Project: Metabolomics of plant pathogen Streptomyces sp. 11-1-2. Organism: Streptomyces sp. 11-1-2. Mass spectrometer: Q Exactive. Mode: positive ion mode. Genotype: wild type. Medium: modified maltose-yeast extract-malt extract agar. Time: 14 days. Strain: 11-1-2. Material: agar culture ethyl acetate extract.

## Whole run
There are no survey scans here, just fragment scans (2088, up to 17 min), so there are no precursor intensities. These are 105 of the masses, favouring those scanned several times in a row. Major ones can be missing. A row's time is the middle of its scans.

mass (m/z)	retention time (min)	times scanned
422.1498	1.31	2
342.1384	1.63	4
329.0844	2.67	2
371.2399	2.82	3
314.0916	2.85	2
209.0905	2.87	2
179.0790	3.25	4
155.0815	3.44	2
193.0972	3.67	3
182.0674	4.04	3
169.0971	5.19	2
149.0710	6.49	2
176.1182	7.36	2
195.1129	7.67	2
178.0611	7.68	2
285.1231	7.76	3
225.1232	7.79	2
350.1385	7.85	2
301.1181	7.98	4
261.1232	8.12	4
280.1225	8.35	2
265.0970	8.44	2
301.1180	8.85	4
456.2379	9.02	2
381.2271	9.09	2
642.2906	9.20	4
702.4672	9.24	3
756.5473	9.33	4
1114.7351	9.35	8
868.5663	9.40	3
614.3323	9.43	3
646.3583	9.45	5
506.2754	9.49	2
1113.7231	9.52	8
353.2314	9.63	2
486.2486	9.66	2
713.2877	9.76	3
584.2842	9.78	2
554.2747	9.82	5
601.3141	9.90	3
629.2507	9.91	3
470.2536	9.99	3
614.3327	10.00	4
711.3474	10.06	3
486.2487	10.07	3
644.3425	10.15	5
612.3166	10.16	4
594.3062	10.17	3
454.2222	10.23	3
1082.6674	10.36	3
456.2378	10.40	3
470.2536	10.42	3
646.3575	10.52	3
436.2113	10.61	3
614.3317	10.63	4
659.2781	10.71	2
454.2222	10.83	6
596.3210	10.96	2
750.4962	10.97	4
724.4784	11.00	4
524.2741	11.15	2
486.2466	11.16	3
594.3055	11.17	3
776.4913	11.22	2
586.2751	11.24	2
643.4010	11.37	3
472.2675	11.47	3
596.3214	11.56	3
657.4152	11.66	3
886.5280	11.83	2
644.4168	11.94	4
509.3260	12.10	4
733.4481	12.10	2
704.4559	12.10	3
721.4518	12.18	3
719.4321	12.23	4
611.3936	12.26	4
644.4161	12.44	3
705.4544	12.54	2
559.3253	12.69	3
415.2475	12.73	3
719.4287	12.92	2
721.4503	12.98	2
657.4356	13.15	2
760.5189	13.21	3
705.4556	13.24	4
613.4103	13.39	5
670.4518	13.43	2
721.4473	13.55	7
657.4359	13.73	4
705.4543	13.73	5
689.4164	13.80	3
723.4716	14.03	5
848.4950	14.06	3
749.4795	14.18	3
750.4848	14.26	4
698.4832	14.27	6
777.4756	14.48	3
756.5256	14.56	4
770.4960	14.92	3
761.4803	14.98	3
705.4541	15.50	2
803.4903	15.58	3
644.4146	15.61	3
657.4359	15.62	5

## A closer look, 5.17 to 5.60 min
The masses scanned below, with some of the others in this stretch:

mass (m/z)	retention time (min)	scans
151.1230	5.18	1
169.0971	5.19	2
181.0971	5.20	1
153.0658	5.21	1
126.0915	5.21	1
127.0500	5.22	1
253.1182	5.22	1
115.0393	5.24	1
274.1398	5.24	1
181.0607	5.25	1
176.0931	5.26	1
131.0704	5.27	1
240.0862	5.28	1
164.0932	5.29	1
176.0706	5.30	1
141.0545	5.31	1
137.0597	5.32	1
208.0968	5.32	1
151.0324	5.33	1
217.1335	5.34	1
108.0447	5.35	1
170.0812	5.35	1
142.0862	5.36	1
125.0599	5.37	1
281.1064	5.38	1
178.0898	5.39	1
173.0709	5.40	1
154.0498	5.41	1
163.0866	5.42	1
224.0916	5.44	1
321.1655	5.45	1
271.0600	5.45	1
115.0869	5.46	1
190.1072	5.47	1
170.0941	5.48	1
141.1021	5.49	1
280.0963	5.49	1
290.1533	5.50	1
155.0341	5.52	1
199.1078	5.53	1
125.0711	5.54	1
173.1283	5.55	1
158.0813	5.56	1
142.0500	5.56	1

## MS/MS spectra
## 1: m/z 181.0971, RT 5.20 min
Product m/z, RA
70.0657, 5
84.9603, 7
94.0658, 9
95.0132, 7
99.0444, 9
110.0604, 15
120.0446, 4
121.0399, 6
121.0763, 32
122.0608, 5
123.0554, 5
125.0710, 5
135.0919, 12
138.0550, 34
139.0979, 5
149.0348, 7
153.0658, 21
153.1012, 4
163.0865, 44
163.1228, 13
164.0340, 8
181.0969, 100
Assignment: The ion is C9H13N2O2+.
Assigned peaks: m/z 181.0969 C9H13N2O2+ precursor; m/z 163.0865 C9H11N2O+ loss of H2O; m/z 153.0658 C7H9N2O2+ loss of C2H4; m/z 138.0550 C7H8NO2+ loss of C2H5N; m/z 135.0919 C8H11N2+ loss of CH2O2; m/z 125.0710 C6H9N2O+ loss of C3H4O; m/z 123.0554 C6H7N2O+ loss of C3H6O; m/z 122.0608 C7H8NO+ loss of C2H5NO; m/z 121.0763 C7H9N2+ loss of C2H4O2; m/z 121.0399 C6H5N2O+ loss of C3H8O; m/z 120.0446 C7H6NO+ loss of C2H7NO; m/z 110.0604 C6H8NO+ loss of C3H5NO; m/z 99.0444 C5H7O2+ loss of C4H6N2; m/z 95.0132 C5H3O2+ loss of C4H10N2; m/z 94.0658 C6H8N+ loss of C3H5NO2; m/z 70.0657 C4H8N+

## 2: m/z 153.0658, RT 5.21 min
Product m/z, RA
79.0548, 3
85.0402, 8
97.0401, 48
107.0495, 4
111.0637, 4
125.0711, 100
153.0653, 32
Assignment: The ion is C7H9N2O2+.
Assigned peaks: m/z 153.0653 C7H9N2O2+ precursor; m/z 125.0711 C6H9N2O+ loss of CO; m/z 97.0401 C4H5N2O+ loss of C3H4O; m/z 85.0402 C3H5N2O+ loss of C4H4O

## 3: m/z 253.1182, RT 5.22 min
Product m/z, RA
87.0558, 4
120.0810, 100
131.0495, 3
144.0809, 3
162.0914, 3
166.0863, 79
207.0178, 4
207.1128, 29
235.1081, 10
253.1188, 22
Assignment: Ser-phe, NC(CO)C(=O)NC(Cc1ccccc1)C(=O)O or a close isomer (C12H16N2O4, [M+H]+). Likely class: Carboxylic acids and derivatives.
Assigned peaks: m/z 253.1188 C12H17N2O4+ precursor; m/z 235.1081 C12H15N2O3+ loss of H2O; m/z 207.1128 C11H15N2O2+ loss of CH2O2; m/z 166.0863 C9H12NO2+ loss of C3H5NO2; m/z 120.0810 C8H10N+

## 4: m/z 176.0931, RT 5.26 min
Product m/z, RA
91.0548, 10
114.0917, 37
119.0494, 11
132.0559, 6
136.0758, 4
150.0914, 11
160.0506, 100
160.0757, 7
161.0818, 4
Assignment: Low-mass fragments fit 132.0559 C7H6N3+, 114.0917 C6H12NO+.

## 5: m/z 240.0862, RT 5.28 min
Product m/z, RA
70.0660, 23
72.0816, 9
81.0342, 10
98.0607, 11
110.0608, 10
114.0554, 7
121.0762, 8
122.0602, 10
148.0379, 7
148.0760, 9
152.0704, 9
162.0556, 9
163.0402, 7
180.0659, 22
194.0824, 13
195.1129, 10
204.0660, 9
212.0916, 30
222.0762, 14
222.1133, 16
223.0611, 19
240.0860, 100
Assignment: The ion is C11H14NO5+.
Assigned peaks: m/z 240.0860 C11H14NO5+ precursor; m/z 223.0611 C11H11O5+ loss of NH3; m/z 222.0762 C11H12NO4+ loss of H2O; m/z 212.0916 C10H14NO4+ loss of CO; m/z 204.0660 C11H10NO3+ loss of 2 H2O; m/z 194.0824 C10H12NO3+ loss of CH2O2; m/z 180.0659 C9H10NO3+ loss of C2H4O2; m/z 163.0402 C9H7O3+ loss of C2H7NO2; m/z 162.0556 C9H8NO2+ loss of C2H6O3; m/z 152.0704 C8H10NO2+ loss of C3H4O3; m/z 148.0760 C9H10NO+ loss of C2H4O4; m/z 122.0602 C7H8NO+; m/z 114.0554 C5H8NO2+; m/z 110.0608 C6H8NO+; m/z 98.0607 C5H8NO+; m/z 81.0342 C5H5O+; m/z 72.0816 C4H10N+; m/z 70.0660 C4H8N+

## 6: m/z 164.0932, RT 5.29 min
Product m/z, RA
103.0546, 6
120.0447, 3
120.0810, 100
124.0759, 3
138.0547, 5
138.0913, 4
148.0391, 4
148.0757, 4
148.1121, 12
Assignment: Low-mass fragments fit 120.0810 C8H10N+, 103.0546 C8H7+.

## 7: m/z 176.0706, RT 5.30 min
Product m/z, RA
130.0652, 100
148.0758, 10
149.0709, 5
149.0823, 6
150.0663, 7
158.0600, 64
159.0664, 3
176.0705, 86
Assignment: The ion is C10H10NO2+.
Assigned peaks: m/z 176.0705 C10H10NO2+ precursor; m/z 158.0600 C10H8NO+ loss of H2O; m/z 148.0758 C9H10NO+ loss of CO; m/z 130.0652 C9H8N+ loss of CH2O2

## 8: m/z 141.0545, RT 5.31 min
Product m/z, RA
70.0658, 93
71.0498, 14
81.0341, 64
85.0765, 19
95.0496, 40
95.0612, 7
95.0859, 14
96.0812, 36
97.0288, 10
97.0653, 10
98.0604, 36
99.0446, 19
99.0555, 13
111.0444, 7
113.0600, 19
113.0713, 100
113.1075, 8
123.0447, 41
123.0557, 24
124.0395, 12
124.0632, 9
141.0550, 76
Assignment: Losses from the precursor: H2O to 123.0447, C2H2O to 99.0446, CH2O2 to 95.0496, C2H4O2 to 81.0341. Low-mass fragments fit 123.0447 C7H7O2+, 113.0600 C6H9O2+, 111.0444 C6H7O2+, 99.0555 C4H7N2O+, 99.0446 C5H7O2+, 97.0653 C6H9O+, 97.0288 C5H5O2+, 95.0496 C6H7O+, 81.0341 C5H5O+, 71.0498 C4H7O+.

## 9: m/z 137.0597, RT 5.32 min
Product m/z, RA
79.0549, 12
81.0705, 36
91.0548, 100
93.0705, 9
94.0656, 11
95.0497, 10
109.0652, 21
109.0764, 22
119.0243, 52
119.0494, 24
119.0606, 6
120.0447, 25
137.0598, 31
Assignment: C8H9O2+; most likely C8H8O2 as [M+H]+. No structure assigned.
Candidates for C8H8O2 [M+H]+, with the chance of each: Phenylacetic acid, O=C(O)Cc1ccccc1, p=25%; 3-(5-Methyl-2-furyl)prop-2-enal, Cc1ccc(C=CC=O)o1, p=5%; something else, p=70%
Assigned peaks: m/z 137.0598 C8H9O2+ precursor; m/z 119.0494 C8H7O+ loss of H2O; m/z 109.0652 C7H9O+ loss of CO; m/z 95.0497 C6H7O+ loss of C2H2O; m/z 93.0705 C7H9+ loss of CO2; m/z 91.0548 C7H7+ loss of CH2O2; m/z 81.0705 C6H9+ loss of C2O2; m/z 79.0549 C6H7+ loss of C2H2O2

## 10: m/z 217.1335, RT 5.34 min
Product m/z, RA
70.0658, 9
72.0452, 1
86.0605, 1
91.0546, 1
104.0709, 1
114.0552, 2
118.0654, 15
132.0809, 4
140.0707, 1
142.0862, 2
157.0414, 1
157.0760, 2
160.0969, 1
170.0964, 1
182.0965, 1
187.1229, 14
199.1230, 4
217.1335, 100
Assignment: The ion is C13H17N2O+.
Assigned peaks: m/z 217.1335 C13H17N2O+ precursor; m/z 199.1230 C13H15N2+ loss of H2O; m/z 187.1229 C12H15N2+ loss of CH2O; m/z 182.0965 C13H12N+ loss of H2O + NH3; m/z 170.0964 C12H12N+ loss of CH5NO; m/z 157.0760 C10H9N2+ loss of C3H8O; m/z 132.0809 C9H10N+ loss of C4H7NO; m/z 118.0654 C8H8N+ loss of C5H9NO; m/z 91.0546 C7H7+; m/z 86.0605 C4H8NO+; m/z 72.0452 C3H6NO+; m/z 70.0658 C4H8N+

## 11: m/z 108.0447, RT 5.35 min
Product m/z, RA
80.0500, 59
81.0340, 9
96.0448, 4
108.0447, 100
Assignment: The ion is C6H6NO+.
Assigned peaks: m/z 108.0447 C6H6NO+ precursor; m/z 81.0340 C5H5O+ loss of HCN; m/z 80.0500 C5H6N+ loss of CO

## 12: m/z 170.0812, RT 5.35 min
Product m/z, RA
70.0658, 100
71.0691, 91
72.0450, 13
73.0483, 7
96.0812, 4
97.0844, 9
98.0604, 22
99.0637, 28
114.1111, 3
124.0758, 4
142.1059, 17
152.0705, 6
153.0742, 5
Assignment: The ion is C8H12NO3+.

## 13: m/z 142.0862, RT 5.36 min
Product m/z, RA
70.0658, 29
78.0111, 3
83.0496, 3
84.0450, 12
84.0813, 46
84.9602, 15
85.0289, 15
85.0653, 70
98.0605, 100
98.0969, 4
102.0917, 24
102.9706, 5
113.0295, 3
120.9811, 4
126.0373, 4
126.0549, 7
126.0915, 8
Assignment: The ion is C7H12NO2+.
Assigned peaks: m/z 126.0549 C6H8NO2+ loss of CH4; m/z 98.0969 C6H12N+ loss of CO2; m/z 98.0605 C5H8NO+ loss of C2H4O; m/z 85.0653 C5H9O+ loss of C2H3NO; m/z 85.0289 C4H5O2+ loss of C3H7N; m/z 84.0813 C5H10N+ loss of C2H2O2; m/z 84.0450 C4H6NO+ loss of C3H6O; m/z 70.0658 C4H8N+ loss of C3H4O2

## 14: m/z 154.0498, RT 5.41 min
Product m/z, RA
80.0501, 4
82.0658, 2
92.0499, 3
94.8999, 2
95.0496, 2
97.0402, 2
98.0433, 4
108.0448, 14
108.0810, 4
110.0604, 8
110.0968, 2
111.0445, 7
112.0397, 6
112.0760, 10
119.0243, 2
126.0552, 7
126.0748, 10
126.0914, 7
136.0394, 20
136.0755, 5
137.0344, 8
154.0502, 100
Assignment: C7H8NO3+; most likely C7H7NO3 as [M+H]+. No structure assigned.
Assigned peaks: m/z 154.0502 C7H8NO3+ precursor; m/z 136.0394 C7H6NO2+ loss of H2O; m/z 126.0552 C6H8NO2+ loss of CO; m/z 112.0397 C5H6NO2+ loss of C2H2O; m/z 111.0445 C6H7O2+ loss of HNCO; m/z 110.0604 C6H8NO+ loss of CO2; m/z 108.0448 C6H6NO+ loss of CH2O2; m/z 95.0496 C6H7O+ loss of CHNO2; m/z 92.0499 C6H6N+ loss of CH2O3; m/z 82.0658 C5H8N+ loss of C2O3; m/z 80.0501 C5H6N+ loss of C2H2O3

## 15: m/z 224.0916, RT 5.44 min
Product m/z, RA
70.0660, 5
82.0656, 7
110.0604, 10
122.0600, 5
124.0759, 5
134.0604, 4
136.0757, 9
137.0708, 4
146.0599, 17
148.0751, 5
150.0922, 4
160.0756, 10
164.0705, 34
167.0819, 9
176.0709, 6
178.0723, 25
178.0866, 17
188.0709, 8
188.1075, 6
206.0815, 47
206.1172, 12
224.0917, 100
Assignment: The ion is C11H14NO4+.
Assigned peaks: m/z 224.0917 C11H14NO4+ precursor; m/z 206.0815 C11H12NO3+ loss of H2O; m/z 188.0709 C11H10NO2+ loss of 2 H2O; m/z 178.0866 C10H12NO2+ loss of CH2O2; m/z 176.0709 C10H10NO2+ loss of CH4O2; m/z 164.0705 C9H10NO2+ loss of C2H4O2; m/z 160.0756 C10H10NO+ loss of CH2O2 + H2O; m/z 150.0922 C9H12NO+ loss of C2H2O3; m/z 148.0751 C9H10NO+ loss of C2H4O3; m/z 146.0599 C9H8NO+ loss of C2H6O3; m/z 136.0757 C8H10NO+ loss of C3H4O3; m/z 134.0604 C8H8NO+ loss of C3H6O3; m/z 124.0759 C7H10NO+; m/z 122.0600 C7H8NO+; m/z 110.0604 C6H8NO+; m/z 82.0656 C5H8N+; m/z 70.0660 C4H8N+

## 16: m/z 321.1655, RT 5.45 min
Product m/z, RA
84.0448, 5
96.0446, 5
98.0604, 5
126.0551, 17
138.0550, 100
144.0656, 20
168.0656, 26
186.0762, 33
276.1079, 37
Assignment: The ion is C13H25N2O7+. Likely class: Organooxygen compounds.
Assigned peaks: m/z 276.1079 C11H18NO7+ loss of C2H7N; m/z 186.0762 C8H12NO4+; m/z 168.0656 C8H10NO3+; m/z 144.0656 C6H10NO3+; m/z 138.0550 C7H8NO2+; m/z 126.0551 C6H8NO2+; m/z 98.0604 C5H8NO+; m/z 96.0446 C5H6NO+; m/z 84.0448 C4H6NO+

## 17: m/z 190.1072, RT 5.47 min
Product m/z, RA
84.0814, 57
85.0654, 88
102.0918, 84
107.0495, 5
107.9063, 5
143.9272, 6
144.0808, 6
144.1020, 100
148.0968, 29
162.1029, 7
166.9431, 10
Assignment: The ion is C8H16NO4+.
Assigned peaks: m/z 148.0968 C6H14NO3+ loss of C2H2O; m/z 144.1020 C7H14NO2+ loss of CH2O2; m/z 107.0495 C7H7O+; m/z 102.0918 C5H12NO+ loss of C3H4O3; m/z 85.0654 C5H9O+; m/z 84.0814 C5H10N+

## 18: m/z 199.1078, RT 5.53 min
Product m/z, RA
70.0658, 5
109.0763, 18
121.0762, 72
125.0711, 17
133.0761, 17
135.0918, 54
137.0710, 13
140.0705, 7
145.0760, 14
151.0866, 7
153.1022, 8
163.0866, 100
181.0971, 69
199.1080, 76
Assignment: C9H15N2O3+; most likely C9H14N2O3 as [M+H]+. No structure assigned. Likely class: Diazines.
Candidates for C9H14N2O3 [M+H]+, with the chance of each: 2-Methyl-3-(2',3',4'-trihydroxybutyl)pyrazine, Cc1nccnc1CC(O)C(O)CO, p=26%; 4-(6-methylpyrazin-2-yl)butane-1,2,3-triol, Cc1cncc(CC(O)C(O)CO)n1, p=22%; something else, p=52%
Assigned peaks: m/z 199.1080 C9H15N2O3+ precursor; m/z 181.0971 C9H13N2O2+ loss of H2O; m/z 163.0866 C9H11N2O+ loss of 2 H2O; m/z 153.1022 C8H13N2O+ loss of CH2O2; m/z 151.0866 C8H11N2O+ loss of CH4O2; m/z 145.0760 C9H9N2+ loss of 3 H2O; m/z 140.0705 C7H10NO2+ loss of C2H5NO; m/z 137.0710 C7H9N2O+ loss of C2H6O2; m/z 135.0918 C8H11N2+ loss of CH2O2 + H2O; m/z 133.0761 C8H9N2+; m/z 125.0711 C6H9N2O+ loss of C3H6O2; m/z 121.0762 C7H9N2+ loss of C2H6O3; m/z 109.0763 C6H9N2+ loss of C3H6O3; m/z 70.0658 C4H8N+

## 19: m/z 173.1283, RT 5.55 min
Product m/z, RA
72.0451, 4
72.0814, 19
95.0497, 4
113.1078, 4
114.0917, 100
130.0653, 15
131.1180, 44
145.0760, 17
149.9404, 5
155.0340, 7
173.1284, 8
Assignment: C8H16N2O2, [M+H]+: N-(4-acetamidobutyl)acetamide or an isomer (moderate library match). CC(=O)NCCCCNC(C)=O. (Organic acids and derivatives / Carboxylic acids and derivatives).
Assigned peaks: m/z 173.1284 C8H17N2O2+ precursor; m/z 131.1180 C6H15N2O+ loss of C2H2O; m/z 114.0917 C6H12NO+ loss of C2H5NO; m/z 113.1078 C6H13N2+ loss of C2H4O2; m/z 72.0814 C4H10N+; m/z 72.0451 C3H6NO+

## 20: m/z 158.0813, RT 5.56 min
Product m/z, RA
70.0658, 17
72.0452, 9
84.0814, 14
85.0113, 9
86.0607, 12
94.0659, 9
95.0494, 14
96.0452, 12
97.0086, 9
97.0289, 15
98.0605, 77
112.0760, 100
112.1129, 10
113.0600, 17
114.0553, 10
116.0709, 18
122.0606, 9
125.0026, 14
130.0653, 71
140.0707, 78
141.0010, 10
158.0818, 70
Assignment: The ion is C7H12NO3+.
Assigned peaks: m/z 158.0818 C7H12NO3+ precursor; m/z 140.0707 C7H10NO2+ loss of H2O; m/z 122.0606 C7H8NO+ loss of 2 H2O; m/z 116.0709 C5H10NO2+ loss of C2H2O; m/z 114.0553 C5H8NO2+ loss of C2H4O; m/z 113.0600 C6H9O2+ loss of CH3NO; m/z 112.0760 C6H10NO+ loss of CH2O2; m/z 98.0605 C5H8NO+ loss of C2H4O2; m/z 97.0289 C5H5O2+ loss of C2H7NO; m/z 96.0452 C5H6NO+ loss of C2H6O2; m/z 95.0494 C6H7O+ loss of CH5NO2; m/z 94.0659 C6H8N+ loss of CH2O2 + H2O; m/z 86.0607 C4H8NO+ loss of C3H4O2; m/z 84.0814 C5H10N+ loss of C2H2O3; m/z 72.0452 C3H6NO+ loss of C4H6O2; m/z 70.0658 C4H8N+ loss of C3H4O3

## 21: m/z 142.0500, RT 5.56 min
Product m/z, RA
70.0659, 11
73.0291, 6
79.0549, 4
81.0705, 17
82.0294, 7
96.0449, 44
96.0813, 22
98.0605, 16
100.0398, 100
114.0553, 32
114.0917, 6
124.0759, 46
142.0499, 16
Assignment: The ion is C6H8NO3+.
Assigned peaks: m/z 142.0499 C6H8NO3+ precursor; m/z 114.0553 C5H8NO2+ loss of CO; m/z 100.0398 C4H6NO2+ loss of C2H2O; m/z 98.0605 C5H8NO+ loss of CO2; m/z 96.0449 C5H6NO+ loss of CH2O2; m/z 82.0294 C4H4NO+ loss of C2H4O2; m/z 73.0291 C3H5O2+ loss of C3H3NO; m/z 70.0659 C4H8N+ loss of C2O3

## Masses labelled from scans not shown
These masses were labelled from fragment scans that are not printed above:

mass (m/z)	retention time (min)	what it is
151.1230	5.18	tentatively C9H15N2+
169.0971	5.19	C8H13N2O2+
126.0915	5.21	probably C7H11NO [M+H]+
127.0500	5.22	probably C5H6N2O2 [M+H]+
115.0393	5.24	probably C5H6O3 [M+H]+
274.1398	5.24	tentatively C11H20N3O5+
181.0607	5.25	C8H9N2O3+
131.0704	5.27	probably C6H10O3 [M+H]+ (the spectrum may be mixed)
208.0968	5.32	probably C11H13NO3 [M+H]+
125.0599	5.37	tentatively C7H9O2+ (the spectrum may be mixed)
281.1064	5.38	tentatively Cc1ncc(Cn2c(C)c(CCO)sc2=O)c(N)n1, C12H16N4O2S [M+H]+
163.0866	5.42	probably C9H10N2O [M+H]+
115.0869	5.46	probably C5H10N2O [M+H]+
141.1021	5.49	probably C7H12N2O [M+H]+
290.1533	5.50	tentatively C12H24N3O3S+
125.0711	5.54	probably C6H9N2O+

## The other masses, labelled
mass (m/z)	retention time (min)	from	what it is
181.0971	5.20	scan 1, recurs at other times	C9H13N2O2+ (perhaps background, or a peak's tail)
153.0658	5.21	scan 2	C7H9N2O2+
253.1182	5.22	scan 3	Ser-phe or an isomer, C12H16N2O4 [M+H]+
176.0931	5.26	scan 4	not assigned
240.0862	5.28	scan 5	C11H14NO5+
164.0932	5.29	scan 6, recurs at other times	not assigned (perhaps background, or a peak's tail)
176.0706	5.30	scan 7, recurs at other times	C10H10NO2+ (perhaps background, or a peak's tail)
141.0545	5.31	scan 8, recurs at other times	not assigned (perhaps background, or a peak's tail)
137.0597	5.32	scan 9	probably C8H8O2 [M+H]+
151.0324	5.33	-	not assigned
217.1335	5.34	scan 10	C13H17N2O+
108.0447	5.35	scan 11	C6H6NO+
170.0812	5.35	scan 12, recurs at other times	probably C8H12NO3+ (perhaps background, or a peak's tail)
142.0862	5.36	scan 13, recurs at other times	C7H12NO2+ (perhaps background, or a peak's tail)
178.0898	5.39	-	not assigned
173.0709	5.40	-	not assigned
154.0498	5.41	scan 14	probably C7H7NO3 [M+H]+
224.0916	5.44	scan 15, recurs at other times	C11H14NO4+ (perhaps background, or a peak's tail)
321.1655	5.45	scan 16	C13H25N2O7+
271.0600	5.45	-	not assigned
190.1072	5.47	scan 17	C8H16NO4+
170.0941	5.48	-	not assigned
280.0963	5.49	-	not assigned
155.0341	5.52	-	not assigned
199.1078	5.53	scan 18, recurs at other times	probably C9H14N2O3 [M+H]+ (perhaps background, or a peak's tail)
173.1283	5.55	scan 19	tentatively N-(4-acetamidobutyl)acetamide or an isomer, C8H16N2O2 [M+H]+
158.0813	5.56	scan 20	C7H12NO3+
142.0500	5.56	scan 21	C6H8NO3+